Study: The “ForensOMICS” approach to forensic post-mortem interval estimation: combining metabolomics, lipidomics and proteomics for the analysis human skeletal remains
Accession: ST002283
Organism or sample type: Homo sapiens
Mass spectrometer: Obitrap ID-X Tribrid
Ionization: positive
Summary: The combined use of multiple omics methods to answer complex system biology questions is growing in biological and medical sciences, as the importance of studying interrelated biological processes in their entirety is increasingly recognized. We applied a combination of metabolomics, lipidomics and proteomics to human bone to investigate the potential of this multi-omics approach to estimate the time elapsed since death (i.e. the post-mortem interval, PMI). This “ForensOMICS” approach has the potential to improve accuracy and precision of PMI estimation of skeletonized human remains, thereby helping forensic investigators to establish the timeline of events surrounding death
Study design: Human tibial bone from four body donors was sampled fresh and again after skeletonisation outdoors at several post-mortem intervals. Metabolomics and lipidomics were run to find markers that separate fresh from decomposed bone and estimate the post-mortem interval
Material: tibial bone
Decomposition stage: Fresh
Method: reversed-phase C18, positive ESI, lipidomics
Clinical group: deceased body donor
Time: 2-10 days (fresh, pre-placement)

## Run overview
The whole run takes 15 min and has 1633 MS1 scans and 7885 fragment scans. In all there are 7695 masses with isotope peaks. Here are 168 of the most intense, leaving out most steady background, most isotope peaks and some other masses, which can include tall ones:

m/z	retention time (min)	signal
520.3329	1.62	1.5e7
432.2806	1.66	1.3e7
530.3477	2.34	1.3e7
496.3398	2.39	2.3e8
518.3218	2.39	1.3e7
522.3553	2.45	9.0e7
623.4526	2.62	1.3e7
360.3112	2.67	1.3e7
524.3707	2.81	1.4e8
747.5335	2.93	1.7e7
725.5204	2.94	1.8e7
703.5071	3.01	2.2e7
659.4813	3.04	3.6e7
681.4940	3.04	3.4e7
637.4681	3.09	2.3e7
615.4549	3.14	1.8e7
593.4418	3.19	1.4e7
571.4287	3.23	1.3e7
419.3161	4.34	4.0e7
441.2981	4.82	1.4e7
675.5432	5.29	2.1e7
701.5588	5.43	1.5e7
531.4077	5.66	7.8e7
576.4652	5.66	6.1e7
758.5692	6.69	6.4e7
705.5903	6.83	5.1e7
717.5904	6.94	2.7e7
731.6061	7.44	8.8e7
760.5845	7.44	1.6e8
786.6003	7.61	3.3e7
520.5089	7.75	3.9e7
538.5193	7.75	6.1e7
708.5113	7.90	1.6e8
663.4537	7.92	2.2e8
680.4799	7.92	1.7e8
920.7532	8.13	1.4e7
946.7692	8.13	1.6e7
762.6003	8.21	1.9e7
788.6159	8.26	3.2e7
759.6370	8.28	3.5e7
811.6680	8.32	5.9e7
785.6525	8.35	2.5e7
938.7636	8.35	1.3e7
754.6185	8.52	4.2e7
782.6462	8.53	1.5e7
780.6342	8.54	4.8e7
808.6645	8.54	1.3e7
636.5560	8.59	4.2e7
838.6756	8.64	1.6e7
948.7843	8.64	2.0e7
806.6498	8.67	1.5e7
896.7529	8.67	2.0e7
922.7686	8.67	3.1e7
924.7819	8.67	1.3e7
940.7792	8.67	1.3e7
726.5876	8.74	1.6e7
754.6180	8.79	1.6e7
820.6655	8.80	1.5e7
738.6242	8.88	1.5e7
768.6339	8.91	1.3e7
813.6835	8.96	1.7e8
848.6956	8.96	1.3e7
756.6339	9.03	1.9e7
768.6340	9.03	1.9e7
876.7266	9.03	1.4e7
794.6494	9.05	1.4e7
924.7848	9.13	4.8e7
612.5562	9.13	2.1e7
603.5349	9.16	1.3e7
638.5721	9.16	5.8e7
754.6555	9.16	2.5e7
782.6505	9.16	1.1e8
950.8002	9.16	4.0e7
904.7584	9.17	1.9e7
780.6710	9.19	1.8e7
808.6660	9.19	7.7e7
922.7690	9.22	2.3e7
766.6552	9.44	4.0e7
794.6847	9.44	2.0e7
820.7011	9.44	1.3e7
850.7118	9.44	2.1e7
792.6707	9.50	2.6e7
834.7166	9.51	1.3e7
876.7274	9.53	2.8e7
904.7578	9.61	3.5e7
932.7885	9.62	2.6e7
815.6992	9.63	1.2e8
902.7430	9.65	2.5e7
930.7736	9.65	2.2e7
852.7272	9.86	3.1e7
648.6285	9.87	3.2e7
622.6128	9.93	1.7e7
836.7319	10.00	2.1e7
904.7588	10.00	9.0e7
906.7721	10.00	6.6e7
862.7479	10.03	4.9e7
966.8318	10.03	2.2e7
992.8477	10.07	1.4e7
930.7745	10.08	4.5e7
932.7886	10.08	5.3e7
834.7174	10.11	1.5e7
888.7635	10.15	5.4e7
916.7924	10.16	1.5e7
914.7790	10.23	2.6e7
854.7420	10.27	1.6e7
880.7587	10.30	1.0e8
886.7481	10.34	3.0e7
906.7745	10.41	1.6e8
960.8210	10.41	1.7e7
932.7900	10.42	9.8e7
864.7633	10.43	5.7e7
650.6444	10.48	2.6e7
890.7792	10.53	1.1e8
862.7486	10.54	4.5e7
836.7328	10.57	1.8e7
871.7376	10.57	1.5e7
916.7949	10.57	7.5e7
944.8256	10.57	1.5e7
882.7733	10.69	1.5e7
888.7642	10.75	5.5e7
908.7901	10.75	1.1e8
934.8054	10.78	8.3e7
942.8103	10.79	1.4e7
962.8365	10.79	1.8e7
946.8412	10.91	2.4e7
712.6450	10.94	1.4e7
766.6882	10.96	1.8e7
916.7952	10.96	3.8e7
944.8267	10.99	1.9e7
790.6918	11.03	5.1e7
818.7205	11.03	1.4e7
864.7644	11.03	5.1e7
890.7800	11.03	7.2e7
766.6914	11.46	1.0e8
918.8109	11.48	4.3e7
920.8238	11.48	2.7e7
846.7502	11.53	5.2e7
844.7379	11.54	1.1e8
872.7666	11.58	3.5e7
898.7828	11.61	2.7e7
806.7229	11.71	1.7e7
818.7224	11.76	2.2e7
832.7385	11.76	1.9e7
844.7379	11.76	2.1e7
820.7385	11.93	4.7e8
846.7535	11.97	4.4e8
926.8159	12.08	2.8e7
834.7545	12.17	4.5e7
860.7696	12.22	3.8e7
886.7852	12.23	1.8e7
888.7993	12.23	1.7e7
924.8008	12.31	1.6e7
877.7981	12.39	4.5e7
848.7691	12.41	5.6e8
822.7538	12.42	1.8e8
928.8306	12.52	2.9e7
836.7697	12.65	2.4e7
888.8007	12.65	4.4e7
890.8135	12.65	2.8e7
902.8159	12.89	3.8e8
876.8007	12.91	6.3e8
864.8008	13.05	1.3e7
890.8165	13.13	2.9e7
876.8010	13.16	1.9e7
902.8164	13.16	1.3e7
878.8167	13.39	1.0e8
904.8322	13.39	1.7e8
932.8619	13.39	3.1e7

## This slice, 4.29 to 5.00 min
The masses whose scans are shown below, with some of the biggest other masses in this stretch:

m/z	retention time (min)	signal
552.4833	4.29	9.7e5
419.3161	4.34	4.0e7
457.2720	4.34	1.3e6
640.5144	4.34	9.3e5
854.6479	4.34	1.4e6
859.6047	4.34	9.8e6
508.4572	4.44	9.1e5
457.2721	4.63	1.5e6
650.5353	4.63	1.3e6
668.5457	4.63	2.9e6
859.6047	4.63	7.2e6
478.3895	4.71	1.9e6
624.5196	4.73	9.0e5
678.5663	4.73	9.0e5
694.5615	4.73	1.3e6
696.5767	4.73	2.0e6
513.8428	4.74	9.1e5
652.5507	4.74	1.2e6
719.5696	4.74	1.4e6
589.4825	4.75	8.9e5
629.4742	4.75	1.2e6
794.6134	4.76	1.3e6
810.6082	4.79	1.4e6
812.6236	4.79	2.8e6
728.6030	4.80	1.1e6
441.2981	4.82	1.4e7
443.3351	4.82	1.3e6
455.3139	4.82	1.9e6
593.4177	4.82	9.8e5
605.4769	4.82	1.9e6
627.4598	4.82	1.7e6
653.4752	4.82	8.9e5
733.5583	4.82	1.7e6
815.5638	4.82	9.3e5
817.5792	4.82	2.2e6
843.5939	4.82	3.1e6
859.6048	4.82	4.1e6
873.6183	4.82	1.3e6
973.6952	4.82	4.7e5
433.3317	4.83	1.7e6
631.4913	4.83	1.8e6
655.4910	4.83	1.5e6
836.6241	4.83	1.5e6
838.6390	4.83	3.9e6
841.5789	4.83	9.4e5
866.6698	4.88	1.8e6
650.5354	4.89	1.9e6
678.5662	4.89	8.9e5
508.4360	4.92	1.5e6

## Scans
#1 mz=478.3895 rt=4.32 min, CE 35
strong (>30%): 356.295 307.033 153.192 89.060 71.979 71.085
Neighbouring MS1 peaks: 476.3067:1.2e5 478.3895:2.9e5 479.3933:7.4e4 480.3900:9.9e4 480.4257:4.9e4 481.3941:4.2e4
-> Best ion formula, uncertain: C29H52NO4+. A better scan would help confirm this.

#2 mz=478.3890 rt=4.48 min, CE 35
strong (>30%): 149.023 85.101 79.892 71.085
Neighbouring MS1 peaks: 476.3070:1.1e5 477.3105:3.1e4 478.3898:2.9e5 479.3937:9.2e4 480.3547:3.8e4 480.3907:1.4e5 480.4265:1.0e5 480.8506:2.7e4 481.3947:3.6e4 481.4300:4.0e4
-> The ion is C29H52NO4+. Confidence 0.98. Likely class: Benzene and substituted derivatives.
Ranked candidates for C29H48O4 [M+NH4]+: 1-O-decyl 2-O-undecyl benzene-1,2-dicarboxylate, CCCCCCCCCCCOC(=O)c1ccccc1C(=O)OCCCCCCCCCC 0.22; 2-(3,18-dimethylnonadecan-4-yloxycarbonyl)benzoic acid, CCC(C)C(CCCCCCCCCCCCCC(C)C)OC(=O)c1ccccc1C(=O)O 0.08; 2-(19-methylicosan-5-yloxycarbonyl)benzoic acid, CCCCC(CCCCCCCCCCCCCC(C)C)OC(=O)c1ccccc1C(=O)O 0.07; CC(C)CCCCCCCCCCOC(=O)c1ccccc1C(=O)OCCCCCC(C)C 0.06; 2-(3-methylicosan-4-yloxycarbonyl)benzoic acid, CCCCCCCCCCCCCCCCC(OC(=O)c1ccccc1C(=O)O)C(C)CC 0.06; none of these 0.51
Assigned peaks: 149.023 = C8H5O3+; 85.101 = C6H13+; 71.085 = C5H11+

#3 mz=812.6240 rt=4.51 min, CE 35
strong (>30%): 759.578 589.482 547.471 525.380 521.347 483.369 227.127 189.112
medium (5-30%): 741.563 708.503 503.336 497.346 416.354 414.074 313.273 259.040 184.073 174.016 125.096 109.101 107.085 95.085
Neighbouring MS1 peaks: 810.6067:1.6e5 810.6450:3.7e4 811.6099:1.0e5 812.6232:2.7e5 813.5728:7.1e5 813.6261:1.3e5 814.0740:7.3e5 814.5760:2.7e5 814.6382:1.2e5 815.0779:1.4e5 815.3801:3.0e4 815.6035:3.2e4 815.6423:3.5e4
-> Best ion formula, uncertain: C46H86NO10+. A better scan would help confirm this. Confidence 0.78.
Assigned peaks: 759.578 = C46H79O8+; 741.563 = C46H77O7+; 589.482 = C37H65O5+; 547.471 = C35H63O4+; 497.346 = C28H49O7+; 483.369 = C28H51O6+; 313.273 = C19H37O3+; 227.127 = C12H19O4+; 189.112 = C9H17O4+; 174.016 = C6H6O6+•; 125.096 = C8H13O+; 109.101 = C8H13+; 107.085 = C8H11+; 95.085 = C7H11+

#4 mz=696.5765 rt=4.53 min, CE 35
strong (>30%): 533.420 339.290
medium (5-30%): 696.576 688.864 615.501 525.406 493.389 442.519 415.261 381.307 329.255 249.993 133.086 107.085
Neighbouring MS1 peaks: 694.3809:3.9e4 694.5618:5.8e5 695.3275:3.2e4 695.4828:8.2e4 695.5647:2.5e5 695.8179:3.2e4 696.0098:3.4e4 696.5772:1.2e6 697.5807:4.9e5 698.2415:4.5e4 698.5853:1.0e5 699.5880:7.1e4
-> Best ion formula, uncertain: C41H78NO7+. A better scan would help confirm this.

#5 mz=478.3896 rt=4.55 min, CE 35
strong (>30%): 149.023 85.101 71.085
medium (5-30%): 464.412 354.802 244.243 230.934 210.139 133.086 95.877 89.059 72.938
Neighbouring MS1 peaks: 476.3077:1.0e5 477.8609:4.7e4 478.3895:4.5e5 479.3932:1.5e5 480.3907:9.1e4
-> The ion is C29H52NO4+. A better scan would help confirm this. Confidence 0.96.
Ranked candidates for C29H48O4 [M+NH4]+: 1-O-decyl 2-O-undecyl benzene-1,2-dicarboxylate, CCCCCCCCCCCOC(=O)c1ccccc1C(=O)OCCCCCCCCCC 0.20; 2-(3,18-dimethylnonadecan-4-yloxycarbonyl)benzoic acid, CCC(C)C(CCCCCCCCCCCCCC(C)C)OC(=O)c1ccccc1C(=O)O 0.07; 2-(19-methylicosan-5-yloxycarbonyl)benzoic acid, CCCCC(CCCCCCCCCCCCCC(C)C)OC(=O)c1ccccc1C(=O)O 0.06; CC(C)CCCCCCCCCCOC(=O)c1ccccc1C(=O)OCCCCCC(C)C 0.06; 2-(3-methylicosan-4-yloxycarbonyl)benzoic acid, CCCCCCCCCCCCCCCCC(OC(=O)c1ccccc1C(=O)O)C(C)CC 0.05; none of these 0.56
Assigned peaks: 210.139 = C16H18+•; 149.023 = C8H5O3+; 85.101 = C6H13+; 71.085 = C5H11+

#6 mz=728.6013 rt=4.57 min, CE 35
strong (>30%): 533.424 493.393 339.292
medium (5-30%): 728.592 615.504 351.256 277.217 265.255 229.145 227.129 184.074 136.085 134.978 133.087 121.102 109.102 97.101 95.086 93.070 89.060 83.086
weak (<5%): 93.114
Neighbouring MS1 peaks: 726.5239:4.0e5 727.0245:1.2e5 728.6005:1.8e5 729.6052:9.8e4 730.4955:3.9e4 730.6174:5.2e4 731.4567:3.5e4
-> Low-mass fragments fit 97.101 C7H13+, 93.070 C7H9+, 89.060 C4H9O2+, 83.086 C6H11+. Often a marker: 89.060 (polyethylene glycol unit); isomers are possible. Formula: undetermined. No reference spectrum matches.

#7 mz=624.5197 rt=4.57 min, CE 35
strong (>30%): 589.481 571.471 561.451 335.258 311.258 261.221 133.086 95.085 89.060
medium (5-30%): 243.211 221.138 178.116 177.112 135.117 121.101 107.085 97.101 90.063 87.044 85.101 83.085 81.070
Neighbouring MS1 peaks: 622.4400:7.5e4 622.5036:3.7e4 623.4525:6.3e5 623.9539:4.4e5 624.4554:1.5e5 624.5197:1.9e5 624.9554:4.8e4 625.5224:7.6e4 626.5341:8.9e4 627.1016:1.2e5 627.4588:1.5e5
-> Best ion formula, uncertain: C37H70NO6+. The spectrum may be mixed.
Assigned peaks: 589.481 = C37H65O5+; 571.471 = C37H63O4+; 561.451 = C35H61O5+; 335.258 = C21H35O3+; 311.258 = C19H35O3+; 261.221 = C18H29O+; 243.211 = C18H27+; 135.117 = C10H15+; 121.101 = C9H13+; 107.085 = C8H11+; 97.101 = C7H13+; 95.085 = C7H11+; 87.044 = C4H7O2+; 85.101 = C6H13+; 83.085 = C6H11+; 81.070 = C6H9+

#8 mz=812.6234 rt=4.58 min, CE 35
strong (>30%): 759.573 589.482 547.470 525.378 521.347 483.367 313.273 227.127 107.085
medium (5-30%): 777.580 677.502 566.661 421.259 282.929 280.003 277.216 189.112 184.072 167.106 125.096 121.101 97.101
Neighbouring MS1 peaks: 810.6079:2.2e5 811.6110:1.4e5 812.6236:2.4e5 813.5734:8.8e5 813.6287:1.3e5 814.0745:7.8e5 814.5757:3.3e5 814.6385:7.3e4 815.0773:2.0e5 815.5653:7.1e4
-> Best ion formula, uncertain: C46H86NO10+. Confidence 0.80.
Assigned peaks: 759.573 = C46H79O8+; 589.482 = C37H65O5+; 547.470 = C35H63O4+; 525.378 = C30H53O7+; 483.367 = C28H51O6+; 421.259 = C24H37O6+; 313.273 = C19H37O3+; 277.216 = C18H29O2+; 227.127 = C12H19O4+; 189.112 = C9H17O4+; 167.106 = C10H15O2+; 125.096 = C8H13O+; 121.101 = C9H13+; 107.085 = C8H11+; 97.101 = C7H13+

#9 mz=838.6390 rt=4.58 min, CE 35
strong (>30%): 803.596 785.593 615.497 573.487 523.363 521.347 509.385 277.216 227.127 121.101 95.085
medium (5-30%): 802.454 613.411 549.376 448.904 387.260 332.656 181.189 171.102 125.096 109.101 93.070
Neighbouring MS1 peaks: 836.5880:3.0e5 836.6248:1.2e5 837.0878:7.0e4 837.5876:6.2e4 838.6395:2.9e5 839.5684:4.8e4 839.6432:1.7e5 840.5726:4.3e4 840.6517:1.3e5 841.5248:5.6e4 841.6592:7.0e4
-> Low-mass fragments fit 171.102 C9H15O3+, 125.096 C8H13O+, 121.101 C9H13+, 109.101 C8H13+, 95.085 C7H11+, 93.070 C7H9+. Formula: undetermined. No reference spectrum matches.

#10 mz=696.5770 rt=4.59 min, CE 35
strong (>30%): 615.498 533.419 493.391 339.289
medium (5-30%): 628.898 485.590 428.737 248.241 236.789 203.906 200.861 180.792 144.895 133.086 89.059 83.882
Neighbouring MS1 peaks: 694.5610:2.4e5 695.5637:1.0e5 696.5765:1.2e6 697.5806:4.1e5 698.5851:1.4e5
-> Best ion formula, uncertain: C41H78NO7+. A better scan would help confirm this. Much of the strong signal is not assigned to this ion.

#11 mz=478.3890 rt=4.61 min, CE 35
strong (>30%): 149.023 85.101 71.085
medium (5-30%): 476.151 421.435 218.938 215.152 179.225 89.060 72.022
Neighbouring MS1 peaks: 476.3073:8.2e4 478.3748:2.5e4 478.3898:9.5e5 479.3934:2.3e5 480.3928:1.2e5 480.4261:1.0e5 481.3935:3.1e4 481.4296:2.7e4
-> C29H52NO4+; most likely C29H48O4 as [M+NH4]+. No structure assigned. Confidence 0.86. Likely class: Benzene and substituted derivatives. A better scan would help confirm this.
Ranked candidates for C29H48O4 [M+NH4]+: 1-O-decyl 2-O-undecyl benzene-1,2-dicarboxylate, CCCCCCCCCCCOC(=O)c1ccccc1C(=O)OCCCCCCCCCC 0.14; CC(C)CCCCCCCCOC(=O)c1ccccc1C(=O)OCCCCCCCC(C)C 0.04; none of these 0.82
Assigned peaks: 149.023 = C8H5O3+; 85.101 = C6H13+; 71.085 = C5H11+

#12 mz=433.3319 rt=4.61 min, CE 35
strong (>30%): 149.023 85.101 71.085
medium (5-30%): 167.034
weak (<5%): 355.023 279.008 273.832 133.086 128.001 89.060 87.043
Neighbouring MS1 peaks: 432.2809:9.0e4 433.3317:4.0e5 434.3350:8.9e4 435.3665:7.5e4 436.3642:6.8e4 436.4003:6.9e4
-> C27H45O4+; most likely C27H44O4 as [M+H]+. No structure assigned. Confidence 0.88. Likely class: Benzene and substituted derivatives.
Ranked candidates for C27H44O4 [M+H]+: CC(C)CCCCCCCOC(=O)c1ccccc1C(=O)OCCCCCCC(C)C 0.14; 2-O-decyl 1-O-nonyl benzene-1,2-dicarboxylate, CCCCCCCCCCOC(=O)c1ccccc1C(=O)OCCCCCCCCC 0.09; none of these 0.77
Assigned peaks: 167.034 = C8H7O4+; 149.023 = C8H5O3+; 85.101 = C6H13+; 71.085 = C5H11+

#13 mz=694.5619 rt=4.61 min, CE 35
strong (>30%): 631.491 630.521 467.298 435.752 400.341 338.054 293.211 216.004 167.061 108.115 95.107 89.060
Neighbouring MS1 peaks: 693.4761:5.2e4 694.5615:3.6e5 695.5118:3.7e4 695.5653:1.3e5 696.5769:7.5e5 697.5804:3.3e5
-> Best ion formula, uncertain: C41H76NO7+. Another ion of the same compound would help confirm this. Confidence 0.55.
Assigned peaks: 631.491 = C39H67O6+; 630.521 = C40H70O5+•; 467.298 = C26H43O7+; 400.341 = C23H46NO4+; 293.211 = C18H29O3+

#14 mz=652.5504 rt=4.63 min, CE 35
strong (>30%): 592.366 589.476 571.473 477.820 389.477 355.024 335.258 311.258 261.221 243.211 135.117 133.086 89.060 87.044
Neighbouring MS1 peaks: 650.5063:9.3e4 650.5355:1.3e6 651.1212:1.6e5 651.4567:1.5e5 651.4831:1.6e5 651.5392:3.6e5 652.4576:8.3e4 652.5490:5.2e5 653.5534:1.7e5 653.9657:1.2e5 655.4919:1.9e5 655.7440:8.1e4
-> The ion is C39H74NO6+. Confidence 0.96. Likely class: Glycerolipids.
Assigned peaks: 571.473 = C37H63O4+; 335.258 = C21H35O3+; 311.258 = C19H35O3+; 261.221 = C18H29O+; 243.211 = C18H27+; 135.117 = C10H15+; 87.044 = C4H7O2+

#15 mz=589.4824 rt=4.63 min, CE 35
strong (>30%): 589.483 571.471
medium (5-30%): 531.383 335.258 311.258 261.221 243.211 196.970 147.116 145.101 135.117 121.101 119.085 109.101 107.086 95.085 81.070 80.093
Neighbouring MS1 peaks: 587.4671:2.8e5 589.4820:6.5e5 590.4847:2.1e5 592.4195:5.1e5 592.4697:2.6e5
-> The ion is C37H65O5+. Confidence 1.00. Likely class: Glycerolipids.
Assigned peaks: 589.483 = precursor; 571.471 = C37H63O4+; 335.258 = C21H35O3+; 311.258 = C19H35O3+; 261.221 = C18H29O+; 243.211 = C18H27+; 147.116 = C11H15+; 145.101 = C11H13+; 135.117 = C10H15+; 121.101 = C9H13+; 119.085 = C9H11+; 109.101 = C8H13+; 107.086 = C8H11+; 95.085 = C7H11+; 81.070 = C6H9+

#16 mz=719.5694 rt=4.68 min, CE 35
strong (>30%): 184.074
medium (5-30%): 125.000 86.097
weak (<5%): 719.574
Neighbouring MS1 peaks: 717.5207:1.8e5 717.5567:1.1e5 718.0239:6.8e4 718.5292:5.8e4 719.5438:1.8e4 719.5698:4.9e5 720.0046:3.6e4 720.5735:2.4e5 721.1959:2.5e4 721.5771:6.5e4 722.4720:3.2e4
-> C39H80N2O7P+; most likely C39H79N2O7P as [M+H]+. No structure assigned. Confidence 0.91.
Assigned peaks: 719.574 = precursor; 125.000 = C2H6O4P+; 86.097 = C5H12N+

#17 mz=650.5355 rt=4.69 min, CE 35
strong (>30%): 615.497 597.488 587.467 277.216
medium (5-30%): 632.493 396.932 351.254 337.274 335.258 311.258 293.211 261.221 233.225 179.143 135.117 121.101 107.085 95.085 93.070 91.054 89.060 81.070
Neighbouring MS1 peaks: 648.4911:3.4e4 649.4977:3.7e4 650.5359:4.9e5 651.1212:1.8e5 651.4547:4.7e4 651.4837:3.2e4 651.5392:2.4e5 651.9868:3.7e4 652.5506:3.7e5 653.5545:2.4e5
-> C39H72NO6+; most likely C39H68O6 as [M+NH4]+. No structure assigned. Confidence 0.73. Likely class: Glycerolipids.
Assigned peaks: 615.497 = C39H67O5+; 597.488 = C39H65O4+; 587.467 = C37H63O5+; 351.254 = C21H35O4+; 337.274 = C21H37O3+; 335.258 = C21H35O3+; 311.258 = C19H35O3+; 293.211 = C18H29O3+; 277.216 = C18H29O2+; 261.221 = C18H29O+; 233.225 = C17H29+; 179.143 = C12H19O+; 135.117 = C10H15+; 121.101 = C9H13+; 107.085 = C8H11+; 95.085 = C7H11+; 93.070 = C7H9+; 91.054 = C7H7+; 81.070 = C6H9+

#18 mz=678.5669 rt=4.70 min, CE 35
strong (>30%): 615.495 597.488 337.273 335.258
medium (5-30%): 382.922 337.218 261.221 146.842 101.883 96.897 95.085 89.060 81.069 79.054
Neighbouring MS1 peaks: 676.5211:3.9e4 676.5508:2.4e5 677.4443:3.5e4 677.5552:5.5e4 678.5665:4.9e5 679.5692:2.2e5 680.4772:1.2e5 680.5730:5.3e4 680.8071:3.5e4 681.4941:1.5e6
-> C41H76NO6+; most likely C41H72O6 as [M+NH4]+. No structure assigned. Confidence 0.94. Likely class: Glycerolipids.
Assigned peaks: 615.495 = C39H67O5+; 597.488 = C39H65O4+; 337.273 = C21H37O3+; 335.258 = C21H35O3+; 261.221 = C18H29O+; 95.085 = C7H11+; 81.069 = C6H9+; 79.054 = C6H7+

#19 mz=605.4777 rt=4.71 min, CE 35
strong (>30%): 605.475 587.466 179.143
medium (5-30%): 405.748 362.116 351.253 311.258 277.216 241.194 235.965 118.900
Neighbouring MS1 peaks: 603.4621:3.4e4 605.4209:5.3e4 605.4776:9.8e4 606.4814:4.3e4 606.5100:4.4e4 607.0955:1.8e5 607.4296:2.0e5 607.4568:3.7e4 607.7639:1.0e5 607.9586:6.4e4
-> The ion is C37H65O6+. Confidence 0.97. Likely class: Glycerolipids.
Assigned peaks: 605.475 = precursor; 587.466 = C37H63O5+; 351.253 = C21H35O4+; 311.258 = C19H35O3+; 277.216 = C18H29O2+; 241.194 = C18H25+; 179.143 = C12H19O+

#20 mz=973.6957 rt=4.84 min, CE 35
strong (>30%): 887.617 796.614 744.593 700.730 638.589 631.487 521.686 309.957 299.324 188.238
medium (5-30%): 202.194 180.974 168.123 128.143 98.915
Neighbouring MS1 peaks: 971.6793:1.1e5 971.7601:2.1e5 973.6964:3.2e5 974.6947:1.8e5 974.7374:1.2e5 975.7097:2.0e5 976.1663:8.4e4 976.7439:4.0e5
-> Low-mass fragments fit 168.123 C7H14N5+, 128.143 C8H18N+. Formula: undetermined. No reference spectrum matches.

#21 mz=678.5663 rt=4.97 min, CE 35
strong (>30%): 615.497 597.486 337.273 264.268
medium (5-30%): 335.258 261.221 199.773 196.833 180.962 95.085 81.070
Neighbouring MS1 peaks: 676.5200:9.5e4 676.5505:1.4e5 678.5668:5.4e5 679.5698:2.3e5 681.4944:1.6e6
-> The ion is C41H76NO6+. Confidence 0.97. Likely class: Glycerolipids.
Assigned peaks: 615.497 = C39H67O5+; 597.486 = C39H65O4+; 337.273 = C21H37O3+; 335.258 = C21H35O3+; 264.268 = C18H34N+; 261.221 = C18H29O+; 95.085 = C7H11+; 81.070 = C6H9+

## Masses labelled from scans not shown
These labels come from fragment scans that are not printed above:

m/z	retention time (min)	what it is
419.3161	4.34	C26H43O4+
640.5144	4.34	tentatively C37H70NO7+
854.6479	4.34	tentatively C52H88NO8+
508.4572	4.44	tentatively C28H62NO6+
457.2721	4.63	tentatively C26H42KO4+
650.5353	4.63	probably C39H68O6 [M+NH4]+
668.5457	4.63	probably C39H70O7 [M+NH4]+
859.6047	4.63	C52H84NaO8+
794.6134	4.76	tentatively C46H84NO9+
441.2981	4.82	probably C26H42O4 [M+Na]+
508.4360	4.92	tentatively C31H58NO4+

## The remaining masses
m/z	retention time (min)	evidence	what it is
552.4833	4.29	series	probably a PEG-type polymer or detergent, one of a series with steps of C2H4O
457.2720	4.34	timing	probably [M+K]+ of the molecule that gives 419.3161 (C26H42O4)
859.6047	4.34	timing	probably [2M+Na]+ of the molecule that gives 419.3161 (C26H42O4)
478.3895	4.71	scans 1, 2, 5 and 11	probably C29H48O4 [M+NH4]+
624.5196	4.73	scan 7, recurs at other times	tentatively C37H70NO6+ (the spectrum may be mixed) (perhaps background, or a peak's tail)
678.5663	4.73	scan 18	probably C41H72O6 [M+NH4]+
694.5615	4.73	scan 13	tentatively C41H76NO7+
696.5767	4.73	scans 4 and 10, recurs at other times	tentatively C41H78NO7+ (perhaps background, or a peak's tail)
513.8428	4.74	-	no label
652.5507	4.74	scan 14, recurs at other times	C39H74NO6+ (perhaps background, or a peak's tail)
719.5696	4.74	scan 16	probably C39H79N2O7P [M+H]+
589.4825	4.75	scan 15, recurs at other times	C37H65O5+ (perhaps background, or a peak's tail)
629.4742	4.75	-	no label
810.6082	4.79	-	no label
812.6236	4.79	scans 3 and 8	tentatively C46H86NO10+
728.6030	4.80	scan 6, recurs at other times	no label (perhaps background, or a peak's tail)
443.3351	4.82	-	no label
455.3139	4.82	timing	probably [M+Na]+ of the molecule that gives 433.3317 (C27H44O4)
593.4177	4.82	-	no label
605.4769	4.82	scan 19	C37H65O6+
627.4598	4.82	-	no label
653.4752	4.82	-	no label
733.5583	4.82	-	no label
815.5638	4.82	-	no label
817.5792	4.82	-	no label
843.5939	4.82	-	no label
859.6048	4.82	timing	probably [2M+Na]+ of the molecule that gives 441.2981 (C26H42O4)
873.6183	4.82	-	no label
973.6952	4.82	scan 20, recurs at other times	no label (perhaps background, or a peak's tail)
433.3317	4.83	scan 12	probably C27H44O4 [M+H]+
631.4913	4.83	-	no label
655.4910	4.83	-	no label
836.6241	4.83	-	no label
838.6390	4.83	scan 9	no label
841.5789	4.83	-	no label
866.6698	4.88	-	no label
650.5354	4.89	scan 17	probably C39H68O6 [M+NH4]+
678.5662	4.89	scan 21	C41H76NO6+

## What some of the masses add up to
- At 4.34 min, 3 masses probably come from one molecule, C26H42O4: 419.3161 [M+H]+, 457.2720 [M+K]+ and 859.6047 [2M+Na]+.
- At 4.82 min, 2 masses probably come from one molecule, C26H42O4: 441.2981 [M+Na]+ and 859.6048 [2M+Na]+.
- At 4.83 min, 2 masses probably come from one molecule, C27H44O4: 433.3317 [M+H]+ and 455.3139 [M+Na]+.